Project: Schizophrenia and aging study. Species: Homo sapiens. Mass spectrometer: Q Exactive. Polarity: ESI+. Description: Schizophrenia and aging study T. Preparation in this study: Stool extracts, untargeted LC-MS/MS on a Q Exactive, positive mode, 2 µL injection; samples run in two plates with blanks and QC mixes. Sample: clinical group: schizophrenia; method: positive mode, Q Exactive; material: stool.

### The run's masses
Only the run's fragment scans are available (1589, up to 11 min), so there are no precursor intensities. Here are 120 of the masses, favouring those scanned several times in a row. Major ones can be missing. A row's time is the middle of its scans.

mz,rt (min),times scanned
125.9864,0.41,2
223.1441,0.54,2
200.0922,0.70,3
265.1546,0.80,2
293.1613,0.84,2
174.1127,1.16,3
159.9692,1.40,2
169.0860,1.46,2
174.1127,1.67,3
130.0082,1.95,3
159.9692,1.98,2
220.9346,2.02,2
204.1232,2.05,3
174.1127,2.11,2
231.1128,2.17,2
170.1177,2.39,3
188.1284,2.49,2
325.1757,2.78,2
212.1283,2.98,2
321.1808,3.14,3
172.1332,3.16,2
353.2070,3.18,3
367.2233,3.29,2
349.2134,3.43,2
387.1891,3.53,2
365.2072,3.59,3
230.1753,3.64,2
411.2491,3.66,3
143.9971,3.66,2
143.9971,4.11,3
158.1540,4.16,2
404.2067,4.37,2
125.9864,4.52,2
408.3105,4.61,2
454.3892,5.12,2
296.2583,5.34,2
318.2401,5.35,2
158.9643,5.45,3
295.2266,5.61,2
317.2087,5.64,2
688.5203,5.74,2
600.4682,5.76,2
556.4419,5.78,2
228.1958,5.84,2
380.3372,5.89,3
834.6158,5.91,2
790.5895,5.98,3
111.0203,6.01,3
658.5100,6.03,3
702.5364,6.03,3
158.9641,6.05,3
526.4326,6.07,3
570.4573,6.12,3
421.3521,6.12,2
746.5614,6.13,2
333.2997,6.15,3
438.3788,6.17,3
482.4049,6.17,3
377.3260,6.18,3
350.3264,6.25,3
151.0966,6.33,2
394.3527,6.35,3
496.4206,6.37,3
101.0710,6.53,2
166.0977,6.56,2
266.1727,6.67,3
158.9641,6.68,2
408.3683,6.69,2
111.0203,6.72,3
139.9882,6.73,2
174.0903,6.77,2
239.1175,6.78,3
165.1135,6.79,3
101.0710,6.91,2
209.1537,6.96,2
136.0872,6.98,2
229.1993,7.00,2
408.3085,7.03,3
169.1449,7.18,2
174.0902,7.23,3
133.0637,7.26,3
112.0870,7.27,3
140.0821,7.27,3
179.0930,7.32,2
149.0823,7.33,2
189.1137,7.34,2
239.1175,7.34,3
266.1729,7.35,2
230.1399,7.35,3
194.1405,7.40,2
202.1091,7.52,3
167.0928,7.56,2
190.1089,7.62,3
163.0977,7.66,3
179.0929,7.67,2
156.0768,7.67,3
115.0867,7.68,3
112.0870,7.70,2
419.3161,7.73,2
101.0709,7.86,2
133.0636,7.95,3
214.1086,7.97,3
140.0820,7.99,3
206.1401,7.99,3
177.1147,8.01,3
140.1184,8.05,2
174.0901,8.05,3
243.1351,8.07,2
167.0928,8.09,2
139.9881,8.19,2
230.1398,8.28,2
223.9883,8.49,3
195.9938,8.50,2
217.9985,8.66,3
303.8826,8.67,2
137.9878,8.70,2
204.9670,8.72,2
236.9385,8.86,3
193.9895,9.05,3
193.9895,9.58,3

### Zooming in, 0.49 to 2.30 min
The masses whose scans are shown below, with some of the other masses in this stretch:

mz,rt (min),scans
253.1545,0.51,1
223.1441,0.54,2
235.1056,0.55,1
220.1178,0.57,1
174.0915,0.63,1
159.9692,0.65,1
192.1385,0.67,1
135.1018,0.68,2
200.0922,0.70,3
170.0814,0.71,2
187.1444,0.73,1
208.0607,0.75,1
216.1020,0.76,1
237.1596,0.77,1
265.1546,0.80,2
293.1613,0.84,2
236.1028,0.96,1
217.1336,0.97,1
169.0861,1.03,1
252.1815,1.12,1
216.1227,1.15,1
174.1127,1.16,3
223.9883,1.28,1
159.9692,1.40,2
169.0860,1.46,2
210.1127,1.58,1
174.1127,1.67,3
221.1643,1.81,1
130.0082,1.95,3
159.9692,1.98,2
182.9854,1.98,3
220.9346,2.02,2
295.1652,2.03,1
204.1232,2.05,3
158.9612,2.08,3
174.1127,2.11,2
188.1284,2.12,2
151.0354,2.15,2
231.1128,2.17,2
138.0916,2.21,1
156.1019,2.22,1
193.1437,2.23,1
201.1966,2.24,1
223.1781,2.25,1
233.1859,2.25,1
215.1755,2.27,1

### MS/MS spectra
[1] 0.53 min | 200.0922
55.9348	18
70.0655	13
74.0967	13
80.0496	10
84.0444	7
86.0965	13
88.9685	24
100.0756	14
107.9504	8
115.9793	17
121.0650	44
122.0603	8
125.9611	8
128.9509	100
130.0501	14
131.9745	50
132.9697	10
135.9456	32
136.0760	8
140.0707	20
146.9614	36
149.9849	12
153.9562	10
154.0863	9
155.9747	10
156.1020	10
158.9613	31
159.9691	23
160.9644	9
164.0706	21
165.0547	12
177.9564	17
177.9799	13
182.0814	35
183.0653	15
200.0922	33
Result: The ion is C9H14NO4+. Some main peaks are unassigned, so the spectrum may be mixed.

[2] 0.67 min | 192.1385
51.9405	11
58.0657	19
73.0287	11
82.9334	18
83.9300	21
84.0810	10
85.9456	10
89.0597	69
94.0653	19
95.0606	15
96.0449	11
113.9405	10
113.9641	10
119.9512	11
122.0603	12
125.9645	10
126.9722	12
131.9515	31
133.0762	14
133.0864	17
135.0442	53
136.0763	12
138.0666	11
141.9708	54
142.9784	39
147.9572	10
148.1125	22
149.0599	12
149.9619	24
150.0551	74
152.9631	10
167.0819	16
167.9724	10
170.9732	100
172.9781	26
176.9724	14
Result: Mass differences fit C4H8 to 136.0763. By mass alone: 148.1125 C10H14N+, 136.0763 C8H10NO+, 133.0762 C8H9N2+, 122.0603 C7H8NO+, 96.0449 C5H6NO+, 94.0653 C6H8N+, 84.0810 C5H10N+, 58.0657 C3H8N+. Formula: undetermined. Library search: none.

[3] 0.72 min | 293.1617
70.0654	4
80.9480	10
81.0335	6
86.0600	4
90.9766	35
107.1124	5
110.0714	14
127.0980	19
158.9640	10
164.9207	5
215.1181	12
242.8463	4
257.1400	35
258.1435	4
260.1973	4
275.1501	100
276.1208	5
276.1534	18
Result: Mass differences fit 2 H2O to 257.1400. By mass alone: 127.0980 C5H11N4+, 110.0714 C5H8N3+, 81.0335 C5H5O+. Formula: undetermined. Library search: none.

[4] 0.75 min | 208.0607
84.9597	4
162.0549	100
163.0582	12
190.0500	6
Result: Likely formula C10H9NO4 ([M+H]+, ion C10H10NO4+).
Fragment ions:
  162.0549 = C9H8NO2+ (CH2O2 lost)
  190.0500 = C10H8NO3+ (H2O lost)

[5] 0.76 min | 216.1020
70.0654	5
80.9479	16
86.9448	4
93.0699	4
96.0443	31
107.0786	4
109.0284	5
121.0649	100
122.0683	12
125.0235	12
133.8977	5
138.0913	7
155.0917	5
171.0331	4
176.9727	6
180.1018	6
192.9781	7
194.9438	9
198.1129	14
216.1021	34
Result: The ion is C13H14NO2+.
Fragment ions:
  70.0654 = C4H8N+
  93.0699 = C7H9+
  96.0443 = C5H6NO+
  109.0284 = C6H5O2+
  121.0649 = C8H9O+ (C5H5NO lost)
  216.1021 = C13H14NO2+ (precursor)

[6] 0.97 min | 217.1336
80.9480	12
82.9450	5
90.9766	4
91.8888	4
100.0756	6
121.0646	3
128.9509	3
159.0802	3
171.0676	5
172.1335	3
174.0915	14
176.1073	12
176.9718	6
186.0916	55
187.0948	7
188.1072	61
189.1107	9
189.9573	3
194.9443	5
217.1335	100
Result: Likely formula C13H16N2O ([M+H]+, ion C13H17N2O+).
Ranked candidates for C13H16N2O [M+H]+:
  CC1c2c(O)ccc3[nH]cc(c23)CCN1C (0.33)
  COc1ccc2[nH]cc3c2c1CN(C)CC3 (in silico) (0.04)
  other (0.63)
Fragment ions:
  100.0756 = C5H10NO+
  121.0646 = C8H9O+ (C5H8N2 lost)
  159.0802 = C11H11O+ (C2H6N2 lost)
  174.0915 = C11H12NO+ (C2H5N lost)
  176.1073 = C11H14NO+ (C2H3N lost)
  186.0916 = C12H12NO+ (CH5N lost)
  188.1072 = C12H14NO+ (CH3N lost)
  217.1335 = C13H17N2O+ (precursor)

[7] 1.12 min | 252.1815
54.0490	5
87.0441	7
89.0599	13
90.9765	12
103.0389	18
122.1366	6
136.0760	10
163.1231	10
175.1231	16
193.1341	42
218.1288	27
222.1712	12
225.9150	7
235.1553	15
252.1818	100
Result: Best ion formula, uncertain: C12H22N5O+.
Ranked candidates for C12H21N5O [M+H]+:
  Arglecin, CC(C)Cc1ncc(CCCNC(=N)N)[nH]c1=O (0.26)
  CC(C)C1C(=O)C(CCCNC(=N)N)=NC=C1N (0.13)
  other (0.61)
Fragment ions:
  136.0760 = C8H10NO+
  163.1231 = C10H15N2+ (C2H7N3O lost)
  175.1231 = C11H15N2+ (CH7N3O lost)
  193.1341 = C11H17N2O+ (CH5N3 lost)
  222.1712 = C11H20N5+ (CH2O lost)
  235.1553 = C12H19N4O+ (NH3 lost)
  252.1818 = C12H22N5O+ (precursor)

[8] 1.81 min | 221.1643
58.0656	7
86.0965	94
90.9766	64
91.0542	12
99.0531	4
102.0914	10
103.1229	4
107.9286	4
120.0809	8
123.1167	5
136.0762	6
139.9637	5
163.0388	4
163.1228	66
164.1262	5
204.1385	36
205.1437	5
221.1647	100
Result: Likely formula C13H20N2O ([M+H]+, ion C13H21N2O+). Likely class: Benzene and substituted derivatives.
Ranked candidates for C13H20N2O [M+H]+:
  N-(5-aminopentyl)-2-phenylacetamide, NCCCCCNC(=O)Cc1ccccc1 (in silico) (0.20)
  other (0.80)
Fragment ions:
  58.0656 = C3H8N+
  86.0965 = C5H12N+
  91.0542 = C7H7+
  102.0914 = C5H12NO+
  103.1229 = C5H15N2+
  120.0809 = C8H10N+
  123.1167 = C9H15+ (C4H6N2O lost)
  136.0762 = C8H10NO+ (C5H11N lost)
  163.1228 = C10H15N2+ (C3H6O lost)
  204.1385 = C13H18NO+ (NH3 lost)
  221.1647 = C13H21N2O+ (precursor)

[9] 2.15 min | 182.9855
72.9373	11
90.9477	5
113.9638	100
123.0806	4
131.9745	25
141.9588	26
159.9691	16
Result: Reads as inorganic or metal-containing ion.

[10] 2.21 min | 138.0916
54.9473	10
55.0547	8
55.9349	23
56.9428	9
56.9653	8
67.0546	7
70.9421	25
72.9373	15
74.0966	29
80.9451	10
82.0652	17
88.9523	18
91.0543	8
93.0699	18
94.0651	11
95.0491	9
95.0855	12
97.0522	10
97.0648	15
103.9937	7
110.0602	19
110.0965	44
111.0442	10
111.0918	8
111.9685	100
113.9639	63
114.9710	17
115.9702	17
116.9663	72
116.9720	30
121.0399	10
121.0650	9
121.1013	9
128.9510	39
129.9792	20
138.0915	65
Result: Best ion formula, uncertain: C8H12NO+. Another ion of the same compound would help confirm this. Some main peaks are unassigned, so the spectrum may be mixed.

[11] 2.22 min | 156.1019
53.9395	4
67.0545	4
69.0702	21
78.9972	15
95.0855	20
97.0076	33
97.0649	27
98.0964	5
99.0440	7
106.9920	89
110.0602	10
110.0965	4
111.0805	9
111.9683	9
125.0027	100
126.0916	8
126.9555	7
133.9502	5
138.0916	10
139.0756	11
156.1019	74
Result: Likely formula C8H13NO2 ([M+H]+, ion C8H14NO2+). Some main peaks are unassigned, so the spectrum may be mixed.

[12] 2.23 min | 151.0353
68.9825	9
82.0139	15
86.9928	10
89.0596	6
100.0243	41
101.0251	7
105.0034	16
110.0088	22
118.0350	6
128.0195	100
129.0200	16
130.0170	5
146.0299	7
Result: Probably not a sample metabolite as such: magnesium adduct ion, MgC5H7N2O2+.

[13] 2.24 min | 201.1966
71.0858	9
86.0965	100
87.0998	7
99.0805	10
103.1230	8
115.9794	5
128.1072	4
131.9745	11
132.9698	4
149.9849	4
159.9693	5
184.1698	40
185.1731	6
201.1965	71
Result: C11H24N2O, [M+H]+: CCCCCC(=O)NCCCCCN or an isomer (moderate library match).
Fragment ions:
  71.0858 = C5H11+
  86.0965 = C5H12N+
  99.0805 = C6H11O+
  103.1230 = C5H15N2+ (C6H10O lost)
  128.1072 = C7H14NO+ (C4H11N lost)
  184.1698 = C11H22NO+ (NH3 lost)
  201.1965 = C11H25N2O+ (precursor)

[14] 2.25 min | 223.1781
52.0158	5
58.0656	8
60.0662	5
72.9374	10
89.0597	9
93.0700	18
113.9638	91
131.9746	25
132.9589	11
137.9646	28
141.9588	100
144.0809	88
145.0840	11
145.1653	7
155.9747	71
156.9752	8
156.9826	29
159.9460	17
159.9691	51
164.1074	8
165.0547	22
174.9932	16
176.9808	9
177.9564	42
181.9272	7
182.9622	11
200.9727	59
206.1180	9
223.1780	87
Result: Elutes with scan 13, and together they fit one molecule, C11H24N2O, as [M+H]+ there and [M+Na]+ here. The ion is then C11H24N2NaO+.

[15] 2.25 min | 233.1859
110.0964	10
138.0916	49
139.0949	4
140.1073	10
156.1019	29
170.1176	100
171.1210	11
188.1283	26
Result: Likely formula C11H21NO3 ([M+NH4]+, ion C11H25N2O3+).
Fragment ions:
  110.0964 = C7H12N+
  138.0916 = C8H12NO+
  140.1073 = C8H14NO+
  156.1019 = C8H14NO2+
  170.1176 = C9H16NO2+
  188.1283 = C9H18NO3+ (C2H7N lost)

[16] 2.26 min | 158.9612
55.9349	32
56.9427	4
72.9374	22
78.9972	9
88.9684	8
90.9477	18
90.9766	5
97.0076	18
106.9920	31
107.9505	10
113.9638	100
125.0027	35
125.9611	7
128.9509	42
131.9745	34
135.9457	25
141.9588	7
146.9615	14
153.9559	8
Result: Reads as inorganic or metal-containing ion.

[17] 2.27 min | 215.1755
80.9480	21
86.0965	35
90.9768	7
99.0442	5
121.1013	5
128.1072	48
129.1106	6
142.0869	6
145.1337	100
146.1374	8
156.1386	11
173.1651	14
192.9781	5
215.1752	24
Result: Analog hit: a known compound | CCC(=O)NCCCCCNC(C)=O | [M+H]+ | delta +14.0157 | +CH2. So [M+H]+ of C11H22N2O2. The formula is firmer than the structure.
Fragment ions:
  86.0965 = C5H12N+
  128.1072 = C7H14NO+ (C4H9NO lost)
  145.1337 = C7H17N2O+ (C4H6O lost)
  156.1386 = C9H18NO+ (C2H5NO lost)
  173.1651 = C9H21N2O+ (C2H2O lost)
  215.1752 = C11H23N2O2+ (precursor)

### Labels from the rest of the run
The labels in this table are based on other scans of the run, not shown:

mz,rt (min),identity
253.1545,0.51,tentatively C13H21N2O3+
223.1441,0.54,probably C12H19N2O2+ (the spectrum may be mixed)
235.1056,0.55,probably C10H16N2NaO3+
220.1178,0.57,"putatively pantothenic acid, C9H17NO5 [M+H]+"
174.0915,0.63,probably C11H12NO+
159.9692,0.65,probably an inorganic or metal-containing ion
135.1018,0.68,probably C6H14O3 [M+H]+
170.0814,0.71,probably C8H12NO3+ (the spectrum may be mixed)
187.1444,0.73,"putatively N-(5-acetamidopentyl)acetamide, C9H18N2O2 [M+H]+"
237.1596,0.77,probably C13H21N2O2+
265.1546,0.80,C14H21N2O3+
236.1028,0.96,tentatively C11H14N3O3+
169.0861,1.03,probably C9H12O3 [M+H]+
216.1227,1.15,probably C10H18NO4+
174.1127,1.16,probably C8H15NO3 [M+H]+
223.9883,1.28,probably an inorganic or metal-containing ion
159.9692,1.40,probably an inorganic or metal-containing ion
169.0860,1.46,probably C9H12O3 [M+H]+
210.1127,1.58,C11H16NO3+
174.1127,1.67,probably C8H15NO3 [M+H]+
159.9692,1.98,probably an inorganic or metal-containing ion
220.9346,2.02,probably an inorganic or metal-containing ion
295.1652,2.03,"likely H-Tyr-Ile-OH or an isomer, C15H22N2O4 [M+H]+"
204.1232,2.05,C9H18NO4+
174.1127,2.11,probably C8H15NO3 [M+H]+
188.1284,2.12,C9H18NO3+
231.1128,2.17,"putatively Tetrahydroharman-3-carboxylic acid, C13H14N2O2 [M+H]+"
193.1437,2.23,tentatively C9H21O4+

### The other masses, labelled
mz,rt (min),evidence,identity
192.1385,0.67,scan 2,unknown
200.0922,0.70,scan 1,probably C9H14NO4+ (the spectrum may be mixed)
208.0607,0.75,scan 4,probably C10H9NO4 [M+H]+
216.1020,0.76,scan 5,C13H14NO2+
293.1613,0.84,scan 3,unknown
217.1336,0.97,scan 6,probably C13H16N2O [M+H]+
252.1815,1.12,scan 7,tentatively C12H22N5O+
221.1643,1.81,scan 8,probably C13H20N2O [M+H]+
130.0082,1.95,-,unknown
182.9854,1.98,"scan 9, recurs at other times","probably an inorganic or metal-containing ion (perhaps background, or a peak's tail)"
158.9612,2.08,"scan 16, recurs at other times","probably an inorganic or metal-containing ion (perhaps background, or a peak's tail)"
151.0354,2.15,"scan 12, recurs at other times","probably a magnesium adduct ion (perhaps background, or a peak's tail)"
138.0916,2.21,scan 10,tentatively C8H12NO+ (the spectrum may be mixed)
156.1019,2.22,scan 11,probably C8H13NO2 [M+H]+ (the spectrum may be mixed)
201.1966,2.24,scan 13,"tentatively CCCCCC(=O)NCCCCCN or an isomer, C11H24N2O [M+H]+"
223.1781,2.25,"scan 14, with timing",probably [M+Na]+ of the molecule that gives 201.1966 (tentatively CCCCCC(=O)NCCCCCN or an isomer)
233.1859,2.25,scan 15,probably C11H21NO3 [M+NH4]+
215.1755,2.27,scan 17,probably C11H22N2O2 [M+H]+

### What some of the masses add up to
- At 2.24 min, 2 masses probably come from one molecule, tentatively CCCCCC(=O)NCCCCCN or an isomer (C11H24N2O): 201.1966 [M+H]+ and 223.1781 [M+Na]+.